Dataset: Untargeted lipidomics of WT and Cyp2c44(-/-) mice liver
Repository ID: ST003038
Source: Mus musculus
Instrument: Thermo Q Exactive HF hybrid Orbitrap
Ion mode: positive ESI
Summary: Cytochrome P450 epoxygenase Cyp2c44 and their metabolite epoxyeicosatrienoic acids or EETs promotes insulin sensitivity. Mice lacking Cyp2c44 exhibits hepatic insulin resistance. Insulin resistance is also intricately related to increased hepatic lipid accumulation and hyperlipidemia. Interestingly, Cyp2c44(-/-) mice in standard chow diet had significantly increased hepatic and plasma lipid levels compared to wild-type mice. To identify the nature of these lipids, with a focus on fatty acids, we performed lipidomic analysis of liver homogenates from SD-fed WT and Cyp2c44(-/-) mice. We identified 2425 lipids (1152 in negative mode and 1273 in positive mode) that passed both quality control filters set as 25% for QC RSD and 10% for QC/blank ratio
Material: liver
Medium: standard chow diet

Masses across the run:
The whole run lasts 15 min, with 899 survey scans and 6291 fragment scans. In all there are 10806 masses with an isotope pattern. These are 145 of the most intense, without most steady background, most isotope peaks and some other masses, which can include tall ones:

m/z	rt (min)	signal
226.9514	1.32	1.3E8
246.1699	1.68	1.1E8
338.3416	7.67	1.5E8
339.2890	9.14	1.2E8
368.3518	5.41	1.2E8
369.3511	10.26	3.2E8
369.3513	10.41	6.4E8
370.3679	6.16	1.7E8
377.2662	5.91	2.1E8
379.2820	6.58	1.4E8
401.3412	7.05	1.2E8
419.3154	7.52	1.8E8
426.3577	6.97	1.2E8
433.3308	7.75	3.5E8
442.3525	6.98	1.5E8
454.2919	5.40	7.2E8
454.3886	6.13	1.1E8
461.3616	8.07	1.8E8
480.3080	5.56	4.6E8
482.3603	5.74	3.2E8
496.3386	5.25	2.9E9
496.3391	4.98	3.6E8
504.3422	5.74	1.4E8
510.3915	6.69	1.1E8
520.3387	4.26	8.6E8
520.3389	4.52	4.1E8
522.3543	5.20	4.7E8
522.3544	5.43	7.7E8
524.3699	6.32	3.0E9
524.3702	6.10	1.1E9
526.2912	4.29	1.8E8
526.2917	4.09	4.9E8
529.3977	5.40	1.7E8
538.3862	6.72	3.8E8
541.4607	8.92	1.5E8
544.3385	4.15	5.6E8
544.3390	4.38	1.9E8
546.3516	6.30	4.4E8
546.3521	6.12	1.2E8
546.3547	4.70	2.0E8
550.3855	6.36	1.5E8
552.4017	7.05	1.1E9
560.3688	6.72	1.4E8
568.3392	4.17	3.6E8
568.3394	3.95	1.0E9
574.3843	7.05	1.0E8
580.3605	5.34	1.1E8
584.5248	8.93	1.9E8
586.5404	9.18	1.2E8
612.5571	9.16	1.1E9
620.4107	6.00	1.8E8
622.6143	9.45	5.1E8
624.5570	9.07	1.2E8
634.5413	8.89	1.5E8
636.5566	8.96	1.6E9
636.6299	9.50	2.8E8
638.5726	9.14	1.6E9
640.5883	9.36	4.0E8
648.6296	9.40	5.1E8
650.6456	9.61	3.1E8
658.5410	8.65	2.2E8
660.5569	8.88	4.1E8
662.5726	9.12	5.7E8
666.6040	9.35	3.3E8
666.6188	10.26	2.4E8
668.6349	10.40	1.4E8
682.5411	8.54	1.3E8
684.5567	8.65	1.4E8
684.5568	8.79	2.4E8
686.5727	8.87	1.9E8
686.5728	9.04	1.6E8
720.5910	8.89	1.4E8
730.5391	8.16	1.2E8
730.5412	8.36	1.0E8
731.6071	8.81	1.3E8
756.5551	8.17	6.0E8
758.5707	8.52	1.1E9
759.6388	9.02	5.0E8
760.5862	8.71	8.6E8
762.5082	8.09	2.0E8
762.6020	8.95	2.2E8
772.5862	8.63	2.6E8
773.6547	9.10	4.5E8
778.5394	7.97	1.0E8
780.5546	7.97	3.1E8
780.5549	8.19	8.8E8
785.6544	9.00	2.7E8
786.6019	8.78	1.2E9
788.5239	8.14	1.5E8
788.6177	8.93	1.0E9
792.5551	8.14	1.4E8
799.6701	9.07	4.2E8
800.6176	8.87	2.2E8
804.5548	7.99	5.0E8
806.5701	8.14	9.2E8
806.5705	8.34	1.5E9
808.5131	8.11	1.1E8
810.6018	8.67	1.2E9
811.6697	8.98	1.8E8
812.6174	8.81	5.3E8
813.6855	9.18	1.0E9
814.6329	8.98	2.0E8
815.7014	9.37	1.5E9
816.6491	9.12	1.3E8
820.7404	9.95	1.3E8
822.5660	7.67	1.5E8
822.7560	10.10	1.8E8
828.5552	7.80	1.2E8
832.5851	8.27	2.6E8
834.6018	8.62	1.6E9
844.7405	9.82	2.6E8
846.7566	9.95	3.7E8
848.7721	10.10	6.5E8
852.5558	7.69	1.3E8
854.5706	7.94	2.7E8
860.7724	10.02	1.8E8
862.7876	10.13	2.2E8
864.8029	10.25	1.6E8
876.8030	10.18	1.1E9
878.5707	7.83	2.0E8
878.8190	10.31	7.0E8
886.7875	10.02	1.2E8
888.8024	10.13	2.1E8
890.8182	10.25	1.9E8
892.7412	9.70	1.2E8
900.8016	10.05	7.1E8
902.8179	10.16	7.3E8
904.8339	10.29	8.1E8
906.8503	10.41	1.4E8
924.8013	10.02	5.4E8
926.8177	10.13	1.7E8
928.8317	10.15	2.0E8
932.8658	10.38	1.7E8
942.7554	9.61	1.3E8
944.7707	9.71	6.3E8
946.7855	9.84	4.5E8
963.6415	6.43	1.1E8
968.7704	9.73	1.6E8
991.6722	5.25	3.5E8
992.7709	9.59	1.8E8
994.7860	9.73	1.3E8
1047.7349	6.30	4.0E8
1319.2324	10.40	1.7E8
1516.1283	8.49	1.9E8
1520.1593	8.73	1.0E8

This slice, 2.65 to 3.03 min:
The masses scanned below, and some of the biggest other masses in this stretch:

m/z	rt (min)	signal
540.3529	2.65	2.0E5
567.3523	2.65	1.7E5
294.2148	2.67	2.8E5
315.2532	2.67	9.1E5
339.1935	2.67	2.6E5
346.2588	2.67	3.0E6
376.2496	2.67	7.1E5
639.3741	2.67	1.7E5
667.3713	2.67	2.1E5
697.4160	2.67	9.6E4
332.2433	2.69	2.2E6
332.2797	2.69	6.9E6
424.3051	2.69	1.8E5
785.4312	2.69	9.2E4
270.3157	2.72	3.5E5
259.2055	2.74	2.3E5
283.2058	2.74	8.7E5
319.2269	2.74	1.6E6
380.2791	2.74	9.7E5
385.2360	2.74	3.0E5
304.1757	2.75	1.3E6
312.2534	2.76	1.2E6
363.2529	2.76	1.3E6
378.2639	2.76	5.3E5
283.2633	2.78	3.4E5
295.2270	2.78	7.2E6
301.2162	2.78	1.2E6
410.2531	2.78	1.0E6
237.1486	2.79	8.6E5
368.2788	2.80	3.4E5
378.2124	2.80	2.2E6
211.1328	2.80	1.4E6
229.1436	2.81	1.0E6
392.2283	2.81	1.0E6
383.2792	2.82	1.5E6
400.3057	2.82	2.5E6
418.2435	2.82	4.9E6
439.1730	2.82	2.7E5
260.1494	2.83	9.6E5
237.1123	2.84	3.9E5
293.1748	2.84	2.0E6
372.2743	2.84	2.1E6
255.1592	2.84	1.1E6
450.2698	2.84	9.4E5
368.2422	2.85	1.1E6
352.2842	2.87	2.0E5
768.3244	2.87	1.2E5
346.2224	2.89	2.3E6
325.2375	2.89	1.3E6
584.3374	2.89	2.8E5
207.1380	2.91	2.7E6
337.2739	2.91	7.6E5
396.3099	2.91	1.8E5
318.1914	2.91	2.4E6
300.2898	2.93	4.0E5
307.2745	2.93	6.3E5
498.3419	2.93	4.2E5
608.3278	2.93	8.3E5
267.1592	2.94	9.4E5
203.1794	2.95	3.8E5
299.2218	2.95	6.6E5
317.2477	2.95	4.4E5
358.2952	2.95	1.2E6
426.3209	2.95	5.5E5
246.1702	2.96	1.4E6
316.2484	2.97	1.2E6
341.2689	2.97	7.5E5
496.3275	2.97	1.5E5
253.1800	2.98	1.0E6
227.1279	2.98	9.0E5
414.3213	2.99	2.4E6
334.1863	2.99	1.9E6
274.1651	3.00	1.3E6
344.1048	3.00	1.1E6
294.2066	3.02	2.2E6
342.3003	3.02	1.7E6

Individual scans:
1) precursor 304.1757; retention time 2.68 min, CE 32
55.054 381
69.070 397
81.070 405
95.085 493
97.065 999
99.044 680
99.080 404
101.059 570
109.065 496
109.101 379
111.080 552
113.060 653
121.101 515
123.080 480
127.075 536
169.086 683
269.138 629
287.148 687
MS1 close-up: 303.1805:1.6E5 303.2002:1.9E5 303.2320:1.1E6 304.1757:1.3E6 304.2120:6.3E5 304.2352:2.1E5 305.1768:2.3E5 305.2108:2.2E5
Likely formula C14H22O6 ([M+NH4]+, ion C14H26NO6+).
Fragment ions: 55.054: C4H7+ | 69.070: C5H9+ | 81.070: C6H9+ | 95.085: C7H11+ | 97.065: C6H9O+ | 99.044: C5H7O2+ | 99.080: C6H11O+ | 101.059: C5H9O2+ | 109.065: C7H9O+ | 109.101: C8H13+ | 111.080: C7H11O+ | 113.060: C6H9O2+ | 127.075: C7H11O2+ | 169.086: C9H13O3+ | 269.138: C14H21O5+ | 287.148: C14H23O6+

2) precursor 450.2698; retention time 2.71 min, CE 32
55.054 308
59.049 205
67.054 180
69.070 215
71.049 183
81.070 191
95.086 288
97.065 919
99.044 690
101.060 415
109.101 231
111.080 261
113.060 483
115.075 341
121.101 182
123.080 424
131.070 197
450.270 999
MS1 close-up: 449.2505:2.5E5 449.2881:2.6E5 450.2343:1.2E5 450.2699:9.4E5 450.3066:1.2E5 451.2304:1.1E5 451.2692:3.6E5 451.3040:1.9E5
Likely formula C21H36O9 ([M+NH4]+, ion C21H40NO9+).
Fragment ions: 55.054: C4H7+ | 59.049: C3H7O+ | 67.054: C5H7+ | 69.070: C5H9+ | 71.049: C4H7O+ | 81.070: C6H9+ | 95.086: C7H11+ | 97.065: C6H9O+ | 99.044: C5H7O2+ | 101.060: C5H9O2+ | 109.101: C8H13+ | 111.080: C7H11O+ | 113.060: C6H9O2+ | 115.075: C6H11O2+ | 131.070: C6H11O3+ | 450.270: C21H40NO9+ precursor

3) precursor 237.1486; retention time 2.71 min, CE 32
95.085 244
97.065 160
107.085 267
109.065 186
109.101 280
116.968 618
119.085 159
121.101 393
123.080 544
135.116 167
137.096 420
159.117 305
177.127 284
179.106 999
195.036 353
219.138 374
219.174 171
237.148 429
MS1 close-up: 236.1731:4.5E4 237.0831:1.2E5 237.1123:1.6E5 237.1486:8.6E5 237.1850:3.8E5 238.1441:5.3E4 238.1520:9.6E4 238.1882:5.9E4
Composition C14H21O3+; not identified further.
Fragment ions: 95.085: C7H11+ | 97.065: C6H9O+ | 107.085: C8H11+ | 109.065: C7H9O+ | 109.101: C8H13+ | 119.085: C9H11+ | 135.116: C10H15+ | 137.096: C9H13O+ | 159.117: C12H15+ | 177.127: C12H17O+ | 179.106: C11H15O2+ | 219.138: C14H19O2+ | 237.148: C14H21O3+ precursor
Ranked candidates for C14H20O3 [M+H]+: 23% CC(=O)C=C(C)C12OOC(C=C1C)CC2(C)C | 77% something else

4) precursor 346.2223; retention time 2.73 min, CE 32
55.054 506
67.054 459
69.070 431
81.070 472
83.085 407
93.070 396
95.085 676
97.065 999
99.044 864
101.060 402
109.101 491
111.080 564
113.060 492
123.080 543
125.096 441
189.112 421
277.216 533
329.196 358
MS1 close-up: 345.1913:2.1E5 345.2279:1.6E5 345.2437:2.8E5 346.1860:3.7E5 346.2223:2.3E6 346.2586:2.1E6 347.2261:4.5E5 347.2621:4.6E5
Likely formula C17H28O6 ([M+NH4]+, ion C17H32NO6+). The spectrum may be mixed.
Fragment ions: 55.054: C4H7+ | 67.054: C5H7+ | 69.070: C5H9+ | 81.070: C6H9+ | 83.085: C6H11+ | 93.070: C7H9+ | 95.085: C7H11+ | 97.065: C6H9O+ | 99.044: C5H7O2+ | 101.060: C5H9O2+ | 109.101: C8H13+ | 111.080: C7H11O+ | 113.060: C6H9O2+ | 125.096: C8H13O+ | 189.112: C9H17O4+ | 329.196: C17H29O6+

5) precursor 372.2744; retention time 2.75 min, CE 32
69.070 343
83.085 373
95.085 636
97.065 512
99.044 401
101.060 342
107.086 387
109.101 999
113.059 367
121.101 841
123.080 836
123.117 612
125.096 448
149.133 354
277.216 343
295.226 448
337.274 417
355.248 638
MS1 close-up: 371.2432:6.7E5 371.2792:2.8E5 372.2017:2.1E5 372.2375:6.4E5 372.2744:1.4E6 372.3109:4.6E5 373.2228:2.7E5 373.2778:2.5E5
Composition C20H38NO5+; not identified further.
Fragment ions: 69.070: C5H9+ | 83.085: C6H11+ | 95.085: C7H11+ | 97.065: C6H9O+ | 99.044: C5H7O2+ | 101.060: C5H9O2+ | 107.086: C8H11+ | 109.101: C8H13+ | 113.059: C6H9O2+ | 125.096: C8H13O+ | 149.133: C11H17+ | 277.216: C18H29O2+ | 295.226: C18H31O3+ | 355.248: C20H35O5+

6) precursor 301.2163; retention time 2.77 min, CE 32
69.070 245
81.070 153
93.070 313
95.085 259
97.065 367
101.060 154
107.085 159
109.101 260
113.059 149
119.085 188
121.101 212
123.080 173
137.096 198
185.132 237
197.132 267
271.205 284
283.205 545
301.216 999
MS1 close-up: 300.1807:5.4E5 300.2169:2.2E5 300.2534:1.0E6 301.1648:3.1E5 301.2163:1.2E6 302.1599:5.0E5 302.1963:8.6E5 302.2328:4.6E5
Composition C20H29O2+; not identified further.
Fragment ions: 69.070: C5H9+ | 81.070: C6H9+ | 93.070: C7H9+ | 95.085: C7H11+ | 97.065: C6H9O+ | 101.060: C5H9O2+ | 107.085: C8H11+ | 109.101: C8H13+ | 113.059: C6H9O2+ | 119.085: C9H11+ | 137.096: C9H13O+ | 185.132: C14H17+ | 197.132: C15H17+ | 271.205: C19H27O+ | 283.205: C20H27O+ | 301.216: C20H29O2+ precursor
Ranked candidates for C20H28O2 [M+H]+: 37% 4-oxoretinol, CC(C=CC1=C(C)C(=O)CCC1(C)C)=CC=CC(C)=CCO | 26% CC(C=CC=C(C)C=CC1=C(C)CCCC1(C)CO)=CC=O | 5% 11-cis-3-hydroxyretinal, CC(C=CC=C(C)C=CC1=C(C)CC(O)CC1(C)C)=CC=O | 4% CC(C=CC1=C(C)CCC(=O)C1(C)C)=CC=CC(C)=CCO (in silico) | 28% something else

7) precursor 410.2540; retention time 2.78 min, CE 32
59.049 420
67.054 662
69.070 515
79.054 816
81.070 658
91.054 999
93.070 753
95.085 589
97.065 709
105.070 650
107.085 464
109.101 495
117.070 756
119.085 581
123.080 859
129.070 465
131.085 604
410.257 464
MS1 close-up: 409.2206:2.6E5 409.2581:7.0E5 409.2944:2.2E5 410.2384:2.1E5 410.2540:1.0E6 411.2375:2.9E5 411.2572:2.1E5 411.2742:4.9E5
Likely formula C22H32O6 ([M+NH4]+, ion C22H36NO6+).
Fragment ions: 59.049: C3H7O+ | 67.054: C5H7+ | 69.070: C5H9+ | 79.054: C6H7+ | 81.070: C6H9+ | 91.054: C7H7+ | 93.070: C7H9+ | 95.085: C7H11+ | 97.065: C6H9O+ | 105.070: C8H9+ | 107.085: C8H11+ | 109.101: C8H13+ | 117.070: C9H9+ | 119.085: C9H11+ | 129.070: C10H9+ | 131.085: C10H11+ | 410.257: C22H36NO6+ precursor

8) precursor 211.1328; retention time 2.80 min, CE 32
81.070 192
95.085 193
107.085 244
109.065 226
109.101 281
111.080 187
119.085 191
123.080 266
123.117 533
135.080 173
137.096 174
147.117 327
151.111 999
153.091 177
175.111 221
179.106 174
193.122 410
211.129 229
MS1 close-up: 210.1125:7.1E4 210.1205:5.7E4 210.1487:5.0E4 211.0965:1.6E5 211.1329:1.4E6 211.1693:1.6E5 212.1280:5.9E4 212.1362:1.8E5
Composition C12H19O3+; not identified further.
Fragment ions: 81.070: C6H9+ | 95.085: C7H11+ | 107.085: C8H11+ | 109.065: C7H9O+ | 109.101: C8H13+ | 111.080: C7H11O+ | 119.085: C9H11+ | 135.080: C9H11O+ | 137.096: C9H13O+ | 147.117: C11H15+ | 151.111: C10H15O+ | 153.091: C9H13O2+ | 175.111: C12H15O+ | 179.106: C11H15O2+ | 193.122: C12H17O2+

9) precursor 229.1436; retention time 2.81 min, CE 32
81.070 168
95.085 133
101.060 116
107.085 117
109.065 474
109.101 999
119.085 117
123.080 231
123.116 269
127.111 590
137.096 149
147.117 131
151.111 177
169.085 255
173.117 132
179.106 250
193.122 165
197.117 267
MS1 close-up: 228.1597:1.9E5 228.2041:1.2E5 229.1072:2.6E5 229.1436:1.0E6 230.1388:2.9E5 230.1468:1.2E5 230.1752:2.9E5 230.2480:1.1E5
Likely formula C12H20O4 ([M+H]+, ion C12H21O4+).
Fragment ions: 81.070: C6H9+ | 95.085: C7H11+ | 101.060: C5H9O2+ | 107.085: C8H11+ | 109.065: C7H9O+ | 109.101: C8H13+ | 119.085: C9H11+ | 127.111: C8H15O+ | 137.096: C9H13O+ | 147.117: C11H15+ | 151.111: C10H15O+ | 169.085: C9H13O3+ | 173.117: C9H17O3+ | 179.106: C11H15O2+ | 193.122: C12H17O2+ | 197.117: C11H17O3+

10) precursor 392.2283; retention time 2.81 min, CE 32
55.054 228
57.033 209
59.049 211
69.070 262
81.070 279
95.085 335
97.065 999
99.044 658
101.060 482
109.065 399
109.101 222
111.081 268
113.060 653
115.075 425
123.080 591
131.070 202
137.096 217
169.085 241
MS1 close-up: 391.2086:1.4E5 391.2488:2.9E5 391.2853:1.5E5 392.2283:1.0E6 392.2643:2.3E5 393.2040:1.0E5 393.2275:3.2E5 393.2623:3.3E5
Likely formula C18H30O8 ([M+NH4]+, ion C18H34NO8+).
Fragment ions: 55.054: C4H7+ | 57.033: C3H5O+ | 59.049: C3H7O+ | 69.070: C5H9+ | 81.070: C6H9+ | 95.085: C7H11+ | 97.065: C6H9O+ | 99.044: C5H7O2+ | 101.060: C5H9O2+ | 109.065: C7H9O+ | 109.101: C8H13+ | 111.081: C7H11O+ | 113.060: C6H9O2+ | 115.075: C6H11O2+ | 131.070: C6H11O3+ | 137.096: C9H13O+ | 169.085: C9H13O3+

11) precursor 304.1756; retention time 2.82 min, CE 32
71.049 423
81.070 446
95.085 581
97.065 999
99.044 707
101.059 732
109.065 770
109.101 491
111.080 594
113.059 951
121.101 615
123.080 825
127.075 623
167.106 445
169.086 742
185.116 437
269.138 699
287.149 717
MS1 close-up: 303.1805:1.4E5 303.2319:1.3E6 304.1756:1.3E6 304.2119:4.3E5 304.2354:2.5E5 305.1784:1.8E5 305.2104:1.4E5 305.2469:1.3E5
Composition C14H26NO6+; not identified further.
Fragment ions: 71.049: C4H7O+ | 81.070: C6H9+ | 95.085: C7H11+ | 97.065: C6H9O+ | 99.044: C5H7O2+ | 101.059: C5H9O2+ | 109.065: C7H9O+ | 109.101: C8H13+ | 111.080: C7H11O+ | 113.059: C6H9O2+ | 127.075: C7H11O2+ | 167.106: C10H15O2+ | 169.086: C9H13O3+ | 185.116: C10H17O3+ | 269.138: C14H21O5+ | 287.149: C14H23O6+

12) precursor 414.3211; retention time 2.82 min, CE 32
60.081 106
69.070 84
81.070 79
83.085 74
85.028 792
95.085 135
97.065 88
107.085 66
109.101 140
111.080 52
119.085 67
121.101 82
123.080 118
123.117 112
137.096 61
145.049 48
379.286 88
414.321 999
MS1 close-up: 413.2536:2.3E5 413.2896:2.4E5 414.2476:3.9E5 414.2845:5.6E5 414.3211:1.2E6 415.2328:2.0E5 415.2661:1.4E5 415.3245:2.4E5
CAR 16:1;O, C23H43NO5, [M+H]+; acylcarnitine by its class-specific fragments. The places of the oxygens and of any double bond are not determined.
Fragment ions: 60.081: C3H10N+ | 69.070: C5H9+ | 81.070: C6H9+ | 83.085: C6H11+ | 85.028: C4H5O2+ | 95.085: C7H11+ | 97.065: C6H9O+ | 107.085: C8H11+ | 109.101: C8H13+ | 111.080: C7H11O+ | 119.085: C9H11+ | 137.096: C9H13O+ | 145.049: C6H9O4+ | 414.321: C23H44NO5+ precursor

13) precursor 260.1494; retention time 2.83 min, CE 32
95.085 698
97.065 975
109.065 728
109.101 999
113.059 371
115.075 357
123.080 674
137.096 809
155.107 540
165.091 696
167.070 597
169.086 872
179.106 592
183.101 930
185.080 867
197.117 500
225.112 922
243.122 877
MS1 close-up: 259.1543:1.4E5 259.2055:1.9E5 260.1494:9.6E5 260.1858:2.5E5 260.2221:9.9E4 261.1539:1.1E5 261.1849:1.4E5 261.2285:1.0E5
Composition C12H22NO5+; not identified further.
Fragment ions: 95.085: C7H11+ | 97.065: C6H9O+ | 109.065: C7H9O+ | 109.101: C8H13+ | 113.059: C6H9O2+ | 115.075: C6H11O2+ | 137.096: C9H13O+ | 155.107: C9H15O2+ | 165.091: C10H13O2+ | 167.070: C9H11O3+ | 169.086: C9H13O3+ | 179.106: C11H15O2+ | 183.101: C10H15O3+ | 185.080: C9H13O4+ | 197.117: C11H17O3+ | 225.112: C12H17O4+ | 243.122: C12H19O5+

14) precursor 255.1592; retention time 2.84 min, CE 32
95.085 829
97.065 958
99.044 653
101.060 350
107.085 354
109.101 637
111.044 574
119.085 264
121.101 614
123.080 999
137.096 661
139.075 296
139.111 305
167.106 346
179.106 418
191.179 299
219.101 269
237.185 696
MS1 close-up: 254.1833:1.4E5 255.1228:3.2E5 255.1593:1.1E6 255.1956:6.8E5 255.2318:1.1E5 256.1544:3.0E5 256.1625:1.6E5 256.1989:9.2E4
Composition C14H23O4+; not identified further.
Fragment ions: 95.085: C7H11+ | 97.065: C6H9O+ | 99.044: C5H7O2+ | 101.060: C5H9O2+ | 107.085: C8H11+ | 109.101: C8H13+ | 111.044: C6H7O2+ | 119.085: C9H11+ | 137.096: C9H13O+ | 139.075: C8H11O2+ | 139.111: C9H15O+ | 167.106: C10H15O2+ | 179.106: C11H15O2+

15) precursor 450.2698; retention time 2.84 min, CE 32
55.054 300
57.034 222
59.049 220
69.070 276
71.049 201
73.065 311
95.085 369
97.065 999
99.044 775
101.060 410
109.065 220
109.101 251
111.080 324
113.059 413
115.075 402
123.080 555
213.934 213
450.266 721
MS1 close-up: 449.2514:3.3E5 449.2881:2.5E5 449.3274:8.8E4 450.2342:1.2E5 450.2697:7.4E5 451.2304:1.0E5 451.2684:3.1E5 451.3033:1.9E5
Likely formula C21H36O9 ([M+NH4]+, ion C21H40NO9+).
Fragment ions: 55.054: C4H7+ | 57.034: C3H5O+ | 59.049: C3H7O+ | 69.070: C5H9+ | 71.049: C4H7O+ | 73.065: C4H9O+ | 95.085: C7H11+ | 97.065: C6H9O+ | 99.044: C5H7O2+ | 101.060: C5H9O2+ | 109.065: C7H9O+ | 109.101: C8H13+ | 111.080: C7H11O+ | 113.059: C6H9O2+ | 115.075: C6H11O2+ | 450.266: C21H40NO9+ precursor

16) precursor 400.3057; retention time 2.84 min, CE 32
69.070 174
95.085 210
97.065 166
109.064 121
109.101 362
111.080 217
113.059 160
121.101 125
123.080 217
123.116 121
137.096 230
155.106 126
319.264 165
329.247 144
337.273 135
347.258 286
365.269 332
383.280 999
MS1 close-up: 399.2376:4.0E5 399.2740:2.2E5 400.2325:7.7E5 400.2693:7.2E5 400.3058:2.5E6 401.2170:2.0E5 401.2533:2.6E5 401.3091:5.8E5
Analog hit: Isomuronic acid | CC(=O)CCCCCCCCCCCCCC1OC(=O)C(C)=C1C(=O)O | [M+NH4]+ | delta +16.0313 | +CH4. 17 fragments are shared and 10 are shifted. Likely C22H38O5, observed as [M+NH4]+. The formula is firmer than the structure.
Fragment ions: 69.070: C5H9+ | 95.085: C7H11+ | 109.064: C7H9O+ | 109.101: C8H13+ | 137.096: C9H13O+ | 319.264: C21H35O2+ | 329.247: C22H33O2+ | 337.273: C21H37O3+ | 347.258: C22H35O3+ | 365.269: C22H37O4+ | 383.280: C22H39O5+

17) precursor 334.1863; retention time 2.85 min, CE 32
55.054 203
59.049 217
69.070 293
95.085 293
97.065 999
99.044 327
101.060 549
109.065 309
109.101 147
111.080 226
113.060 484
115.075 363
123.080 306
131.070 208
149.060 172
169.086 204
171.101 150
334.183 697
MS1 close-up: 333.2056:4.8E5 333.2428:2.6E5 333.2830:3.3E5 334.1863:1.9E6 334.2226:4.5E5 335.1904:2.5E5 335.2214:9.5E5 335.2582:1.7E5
Likely formula C15H24O7 ([M+NH4]+, ion C15H28NO7+).
Fragment ions: 55.054: C4H7+ | 59.049: C3H7O+ | 69.070: C5H9+ | 95.085: C7H11+ | 97.065: C6H9O+ | 99.044: C5H7O2+ | 101.060: C5H9O2+ | 109.065: C7H9O+ | 109.101: C8H13+ | 111.080: C7H11O+ | 113.060: C6H9O2+ | 115.075: C6H11O2+ | 131.070: C6H11O3+ | 149.060: C9H9O2+ | 169.086: C9H13O3+ | 171.101: C9H15O3+ | 334.183: C15H28NO7+ precursor

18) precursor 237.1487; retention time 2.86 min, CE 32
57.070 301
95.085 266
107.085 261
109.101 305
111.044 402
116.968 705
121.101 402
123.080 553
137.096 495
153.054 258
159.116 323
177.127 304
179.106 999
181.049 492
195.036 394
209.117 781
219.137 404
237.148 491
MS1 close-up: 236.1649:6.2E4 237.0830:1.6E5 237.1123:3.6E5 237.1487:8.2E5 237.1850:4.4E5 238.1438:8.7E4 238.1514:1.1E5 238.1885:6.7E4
Composition C14H21O3+; not identified further.
Fragment ions: 57.070: C4H9+ | 95.085: C7H11+ | 107.085: C8H11+ | 109.101: C8H13+ | 111.044: C6H7O2+ | 137.096: C9H13O+ | 153.054: C8H9O3+ | 159.116: C12H15+ | 177.127: C12H17O+ | 179.106: C11H15O2+ | 209.117: C12H17O3+ | 219.137: C14H19O2+ | 237.148: C14H21O3+ precursor
Ranked candidates for C14H20O3 [M+H]+: 23% CC(=O)C=C(C)C12OOC(C=C1C)CC2(C)C | 77% something else

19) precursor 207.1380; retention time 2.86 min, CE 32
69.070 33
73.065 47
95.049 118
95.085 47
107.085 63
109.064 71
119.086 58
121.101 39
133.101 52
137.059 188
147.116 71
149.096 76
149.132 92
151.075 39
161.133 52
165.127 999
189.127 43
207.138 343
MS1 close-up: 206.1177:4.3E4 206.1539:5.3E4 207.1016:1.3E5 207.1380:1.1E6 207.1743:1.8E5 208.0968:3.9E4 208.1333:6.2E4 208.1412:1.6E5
Composition C13H19O2+; not identified further.
Fragment ions: 73.065: C4H9O+ | 95.049: C6H7O+ | 95.085: C7H11+ | 107.085: C8H11+ | 109.064: C7H9O+ | 119.086: C9H11+ | 133.101: C10H13+ | 137.059: C8H9O2+ | 147.116: C11H15+ | 149.096: C10H13O+ | 149.132: C11H17+ | 161.133: C12H17+ | 165.127: C11H17O+ | 189.127: C13H17O+ | 207.138: C13H19O2+ precursor

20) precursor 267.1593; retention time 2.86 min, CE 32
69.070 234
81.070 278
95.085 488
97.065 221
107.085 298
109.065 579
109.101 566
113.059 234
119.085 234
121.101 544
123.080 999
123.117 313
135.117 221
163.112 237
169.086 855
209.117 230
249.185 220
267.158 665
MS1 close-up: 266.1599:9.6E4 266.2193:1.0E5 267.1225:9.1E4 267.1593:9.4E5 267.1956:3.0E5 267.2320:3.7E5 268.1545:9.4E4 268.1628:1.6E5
Composition C15H23O4+; not identified further.
Fragment ions: 69.070: C5H9+ | 81.070: C6H9+ | 95.085: C7H11+ | 97.065: C6H9O+ | 107.085: C8H11+ | 109.065: C7H9O+ | 109.101: C8H13+ | 113.059: C6H9O2+ | 119.085: C9H11+ | 135.117: C10H15+ | 163.112: C11H15O+ | 169.086: C9H13O3+ | 209.117: C12H17O3+ | 267.158: C15H23O4+ precursor

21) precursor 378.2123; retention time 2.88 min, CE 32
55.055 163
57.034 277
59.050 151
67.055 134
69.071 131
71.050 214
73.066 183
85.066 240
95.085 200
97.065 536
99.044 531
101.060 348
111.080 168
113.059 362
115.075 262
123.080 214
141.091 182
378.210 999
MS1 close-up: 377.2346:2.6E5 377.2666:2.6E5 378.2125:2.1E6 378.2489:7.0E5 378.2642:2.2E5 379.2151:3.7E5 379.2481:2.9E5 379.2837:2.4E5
Composition C17H32NO8+; not identified further.
Fragment ions: 55.055: C4H7+ | 57.034: C3H5O+ | 59.050: C3H7O+ | 67.055: C5H7+ | 69.071: C5H9+ | 71.050: C4H7O+ | 73.066: C4H9O+ | 85.066: C5H9O+ | 95.085: C7H11+ | 97.065: C6H9O+ | 99.044: C5H7O2+ | 101.060: C5H9O2+ | 111.080: C7H11O+ | 113.059: C6H9O2+ | 115.075: C6H11O2+ | 141.091: C8H13O2+ | 378.210: C17H32NO8+ precursor
Ranked candidates for C17H28O8 [M+NH4]+: 13% C(OCC(COCC1CO1)(COCC1CO1)COCC1CO1)C1CO1 | 87% something else

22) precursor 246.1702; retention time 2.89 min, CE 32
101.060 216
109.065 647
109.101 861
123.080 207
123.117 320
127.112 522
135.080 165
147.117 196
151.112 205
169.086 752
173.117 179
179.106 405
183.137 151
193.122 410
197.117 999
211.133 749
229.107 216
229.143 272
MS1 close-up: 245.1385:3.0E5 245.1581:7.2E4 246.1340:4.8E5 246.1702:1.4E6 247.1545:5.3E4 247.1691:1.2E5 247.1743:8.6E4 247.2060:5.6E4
Composition C12H24NO4+; not identified further.
Fragment ions: 101.060: C5H9O2+ | 109.065: C7H9O+ | 109.101: C8H13+ | 127.112: C8H15O+ | 135.080: C9H11O+ | 147.117: C11H15+ | 151.112: C10H15O+ | 169.086: C9H13O3+ | 173.117: C9H17O3+ | 179.106: C11H15O2+ | 183.137: C11H19O2+ | 193.122: C12H17O2+ | 197.117: C11H17O3+ | 211.133: C12H19O3+ | 229.143: C12H21O4+

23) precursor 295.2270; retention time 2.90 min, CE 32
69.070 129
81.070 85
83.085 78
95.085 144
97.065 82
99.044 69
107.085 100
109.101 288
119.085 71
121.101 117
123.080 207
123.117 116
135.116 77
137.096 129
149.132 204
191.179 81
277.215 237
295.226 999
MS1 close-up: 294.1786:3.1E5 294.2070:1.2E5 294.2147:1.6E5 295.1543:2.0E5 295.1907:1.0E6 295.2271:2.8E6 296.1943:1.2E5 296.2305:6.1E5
Composition C18H31O3+; not identified further.
Fragment ions: 69.070: C5H9+ | 81.070: C6H9+ | 83.085: C6H11+ | 95.085: C7H11+ | 97.065: C6H9O+ | 99.044: C5H7O2+ | 107.085: C8H11+ | 109.101: C8H13+ | 119.085: C9H11+ | 135.116: C10H15+ | 137.096: C9H13O+ | 149.132: C11H17+ | 191.179: C14H23+ | 277.215: C18H29O2+ | 295.226: C18H31O3+ precursor

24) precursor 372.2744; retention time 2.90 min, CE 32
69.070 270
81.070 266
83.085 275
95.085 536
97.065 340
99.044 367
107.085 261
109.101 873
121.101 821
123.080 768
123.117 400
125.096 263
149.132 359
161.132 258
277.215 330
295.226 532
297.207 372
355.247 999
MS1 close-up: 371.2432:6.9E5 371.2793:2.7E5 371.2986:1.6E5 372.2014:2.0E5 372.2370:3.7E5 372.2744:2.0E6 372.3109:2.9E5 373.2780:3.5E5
Composition C20H38NO5+; not identified further.
Fragment ions: 69.070: C5H9+ | 81.070: C6H9+ | 83.085: C6H11+ | 95.085: C7H11+ | 97.065: C6H9O+ | 99.044: C5H7O2+ | 107.085: C8H11+ | 109.101: C8H13+ | 125.096: C8H13O+ | 149.132: C11H17+ | 161.132: C12H17+ | 277.215: C18H29O2+ | 295.226: C18H31O3+ | 297.207: C17H29O4+ | 355.247: C20H35O5+

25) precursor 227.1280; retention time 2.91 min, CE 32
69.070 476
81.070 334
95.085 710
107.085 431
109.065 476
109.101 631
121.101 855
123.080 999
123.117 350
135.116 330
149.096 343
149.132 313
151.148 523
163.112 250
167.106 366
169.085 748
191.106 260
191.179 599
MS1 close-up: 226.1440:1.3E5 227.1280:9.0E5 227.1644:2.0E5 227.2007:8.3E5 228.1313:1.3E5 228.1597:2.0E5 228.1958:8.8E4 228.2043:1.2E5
Likely formula C12H18O4 ([M+H]+, ion C12H19O4+). The spectrum may be mixed.
Fragment ions: 69.070: C5H9+ | 81.070: C6H9+ | 95.085: C7H11+ | 107.085: C8H11+ | 109.065: C7H9O+ | 109.101: C8H13+ | 135.116: C10H15+ | 149.096: C10H13O+ | 149.132: C11H17+ | 163.112: C11H15O+ | 167.106: C10H15O2+ | 169.085: C9H13O3+ | 191.106: C12H15O2+

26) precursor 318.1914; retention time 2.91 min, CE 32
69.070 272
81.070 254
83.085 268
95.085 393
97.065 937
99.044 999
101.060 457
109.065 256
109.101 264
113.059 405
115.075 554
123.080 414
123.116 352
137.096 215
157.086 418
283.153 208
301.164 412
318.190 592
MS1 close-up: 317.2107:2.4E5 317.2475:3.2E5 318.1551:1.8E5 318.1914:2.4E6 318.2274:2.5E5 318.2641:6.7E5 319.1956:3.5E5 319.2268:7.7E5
Composition C15H28NO6+; not identified further.
Fragment ions: 69.070: C5H9+ | 81.070: C6H9+ | 83.085: C6H11+ | 95.085: C7H11+ | 97.065: C6H9O+ | 99.044: C5H7O2+ | 101.060: C5H9O2+ | 109.065: C7H9O+ | 109.101: C8H13+ | 113.059: C6H9O2+ | 115.075: C6H11O2+ | 137.096: C9H13O+ | 157.086: C8H13O3+ | 283.153: C15H23O5+ | 301.164: C15H25O6+ | 318.190: C15H28NO6+ precursor

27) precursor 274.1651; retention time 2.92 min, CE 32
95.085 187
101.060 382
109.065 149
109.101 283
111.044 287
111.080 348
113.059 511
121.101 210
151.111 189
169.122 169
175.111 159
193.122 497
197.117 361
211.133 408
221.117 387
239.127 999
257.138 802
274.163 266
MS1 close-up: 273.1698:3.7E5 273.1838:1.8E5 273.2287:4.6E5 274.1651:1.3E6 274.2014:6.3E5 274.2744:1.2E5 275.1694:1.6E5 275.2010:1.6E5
Composition C13H24NO5+; not identified further.
Fragment ions: 95.085: C7H11+ | 101.060: C5H9O2+ | 109.065: C7H9O+ | 109.101: C8H13+ | 111.044: C6H7O2+ | 111.080: C7H11O+ | 113.059: C6H9O2+ | 151.111: C10H15O+ | 169.122: C10H17O2+ | 175.111: C12H15O+ | 193.122: C12H17O2+ | 197.117: C11H17O3+ | 211.133: C12H19O3+ | 221.117: C13H17O3+ | 239.127: C13H19O4+ | 257.138: C13H21O5+ | 274.163: C13H24NO5+ precursor

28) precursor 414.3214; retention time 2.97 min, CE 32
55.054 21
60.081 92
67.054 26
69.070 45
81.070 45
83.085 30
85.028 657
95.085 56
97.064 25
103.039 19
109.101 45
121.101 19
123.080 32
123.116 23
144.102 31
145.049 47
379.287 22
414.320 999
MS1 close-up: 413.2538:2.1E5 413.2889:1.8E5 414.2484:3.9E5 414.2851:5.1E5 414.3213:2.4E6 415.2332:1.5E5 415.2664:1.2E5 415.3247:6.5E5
Fragments are those of a acylcarnitine. Mass fits CAR 16:1;O, C23H43NO5, as [M+H]+. Only the carbons, unsaturation and extra oxygens of the chain are known.
Fragment ions: 60.081: C3H10N+ | 69.070: C5H9+ | 81.070: C6H9+ | 83.085: C6H11+ | 85.028: C4H5O2+ | 95.085: C7H11+ | 109.101: C8H13+ | 144.102: C7H14NO2+ | 145.049: C6H9O4+ | 414.320: C23H44NO5+ precursor

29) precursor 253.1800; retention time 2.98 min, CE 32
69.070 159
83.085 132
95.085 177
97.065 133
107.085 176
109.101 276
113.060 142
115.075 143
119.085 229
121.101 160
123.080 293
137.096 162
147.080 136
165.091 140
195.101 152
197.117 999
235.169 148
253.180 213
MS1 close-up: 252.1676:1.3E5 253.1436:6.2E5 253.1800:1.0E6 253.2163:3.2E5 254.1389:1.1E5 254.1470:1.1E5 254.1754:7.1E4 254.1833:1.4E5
Likely formula C15H24O3 ([M+H]+, ion C15H25O3+).
Fragment ions: 69.070: C5H9+ | 83.085: C6H11+ | 95.085: C7H11+ | 97.065: C6H9O+ | 107.085: C8H11+ | 109.101: C8H13+ | 113.060: C6H9O2+ | 115.075: C6H11O2+ | 119.085: C9H11+ | 137.096: C9H13O+ | 165.091: C10H13O2+ | 195.101: C11H15O3+ | 197.117: C11H17O3+ | 235.169: C15H23O2+ | 253.180: C15H25O3+ precursor

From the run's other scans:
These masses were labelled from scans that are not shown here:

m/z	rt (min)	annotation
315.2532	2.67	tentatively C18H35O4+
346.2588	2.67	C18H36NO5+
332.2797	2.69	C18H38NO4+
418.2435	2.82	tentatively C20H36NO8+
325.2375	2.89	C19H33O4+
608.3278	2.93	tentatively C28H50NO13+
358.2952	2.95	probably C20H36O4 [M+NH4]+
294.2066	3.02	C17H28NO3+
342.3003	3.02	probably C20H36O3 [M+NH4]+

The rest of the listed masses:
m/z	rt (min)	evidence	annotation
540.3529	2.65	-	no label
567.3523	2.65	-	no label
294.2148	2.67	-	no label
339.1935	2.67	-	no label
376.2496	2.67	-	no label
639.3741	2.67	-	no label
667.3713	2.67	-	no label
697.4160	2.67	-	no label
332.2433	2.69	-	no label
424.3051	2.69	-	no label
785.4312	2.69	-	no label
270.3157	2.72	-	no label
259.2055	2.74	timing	probably [M+H-2H2O]+ of the molecule that gives 295.2270 (C18H30O3)
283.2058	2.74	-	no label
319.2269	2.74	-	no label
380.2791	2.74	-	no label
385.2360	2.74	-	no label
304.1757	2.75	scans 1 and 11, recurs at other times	probably C14H22O6 [M+NH4]+ (perhaps background, or a peak's tail)
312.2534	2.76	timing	probably [M+NH4]+ of the molecule that gives 295.2270 (C18H30O3)
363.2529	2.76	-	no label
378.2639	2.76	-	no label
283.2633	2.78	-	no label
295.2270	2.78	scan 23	C18H31O3+, which with 312.2534 and 259.2055 fits [M+H]+ of C18H30O3
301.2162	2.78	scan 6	C20H29O2+
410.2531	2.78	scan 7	probably C22H32O6 [M+NH4]+
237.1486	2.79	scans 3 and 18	C14H21O3+
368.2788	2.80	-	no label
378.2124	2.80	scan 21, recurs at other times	C17H32NO8+ (perhaps background, or a peak's tail)
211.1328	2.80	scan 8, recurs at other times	C12H19O3+ (perhaps background, or a peak's tail)
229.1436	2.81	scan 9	probably C12H20O4 [M+H]+
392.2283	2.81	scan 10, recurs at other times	probably C18H30O8 [M+NH4]+ (perhaps background, or a peak's tail)
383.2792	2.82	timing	probably [M+H]+ of the molecule that gives 400.3057 (C22H38O5)
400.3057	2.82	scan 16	probably C22H38O5 [M+NH4]+
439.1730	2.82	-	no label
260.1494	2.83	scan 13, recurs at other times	C12H22NO5+ (perhaps background, or a peak's tail)
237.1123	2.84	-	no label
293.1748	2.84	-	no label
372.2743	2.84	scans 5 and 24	C20H38NO5+
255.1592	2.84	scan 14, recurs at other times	C14H23O4+ (perhaps background, or a peak's tail)
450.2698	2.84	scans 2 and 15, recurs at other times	probably C21H36O9 [M+NH4]+ (perhaps background, or a peak's tail)
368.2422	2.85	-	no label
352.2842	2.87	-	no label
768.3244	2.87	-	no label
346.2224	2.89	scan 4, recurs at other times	probably C17H28O6 [M+NH4]+ (the spectrum may be mixed) (perhaps background, or a peak's tail)
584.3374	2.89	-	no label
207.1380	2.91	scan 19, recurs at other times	C13H19O2+ (perhaps background, or a peak's tail)
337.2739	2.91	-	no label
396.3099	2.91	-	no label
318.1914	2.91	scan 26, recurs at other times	C15H28NO6+ (perhaps background, or a peak's tail)
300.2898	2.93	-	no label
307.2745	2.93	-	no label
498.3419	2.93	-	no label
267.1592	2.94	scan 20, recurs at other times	C15H23O4+ (perhaps background, or a peak's tail)
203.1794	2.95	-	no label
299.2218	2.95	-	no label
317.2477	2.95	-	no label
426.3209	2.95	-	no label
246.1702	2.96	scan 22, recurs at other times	C12H24NO4+ (perhaps background, or a peak's tail)
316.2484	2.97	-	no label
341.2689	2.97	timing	probably [M+H]+ of the molecule that gives 358.2952 (C20H36O4)
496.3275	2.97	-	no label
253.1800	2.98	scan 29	probably C15H24O3 [M+H]+
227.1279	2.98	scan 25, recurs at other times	probably C12H18O4 [M+H]+ (the spectrum may be mixed) (perhaps background, or a peak's tail)
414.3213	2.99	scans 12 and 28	CAR 16:1;O, C23H43NO5 [M+H]+
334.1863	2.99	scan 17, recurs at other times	probably C15H24O7 [M+NH4]+ (perhaps background, or a peak's tail)
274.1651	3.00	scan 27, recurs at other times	C13H24NO5+ (perhaps background, or a peak's tail)
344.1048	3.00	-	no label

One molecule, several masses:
- At 2.78 min, 3 masses probably come from one molecule, C18H30O3: 295.2270 [M+H]+, 312.2534 [M+NH4]+ and 259.2055 [M+H-2H2O]+.
- At 2.82 min, 2 masses probably come from one molecule, C22H38O5: 400.3057 [M+NH4]+ and 383.2792 [M+H]+.
- At 2.95 min, 2 masses probably come from one molecule, C20H36O4: 358.2952 [M+NH4]+ and 341.2689 [M+H]+.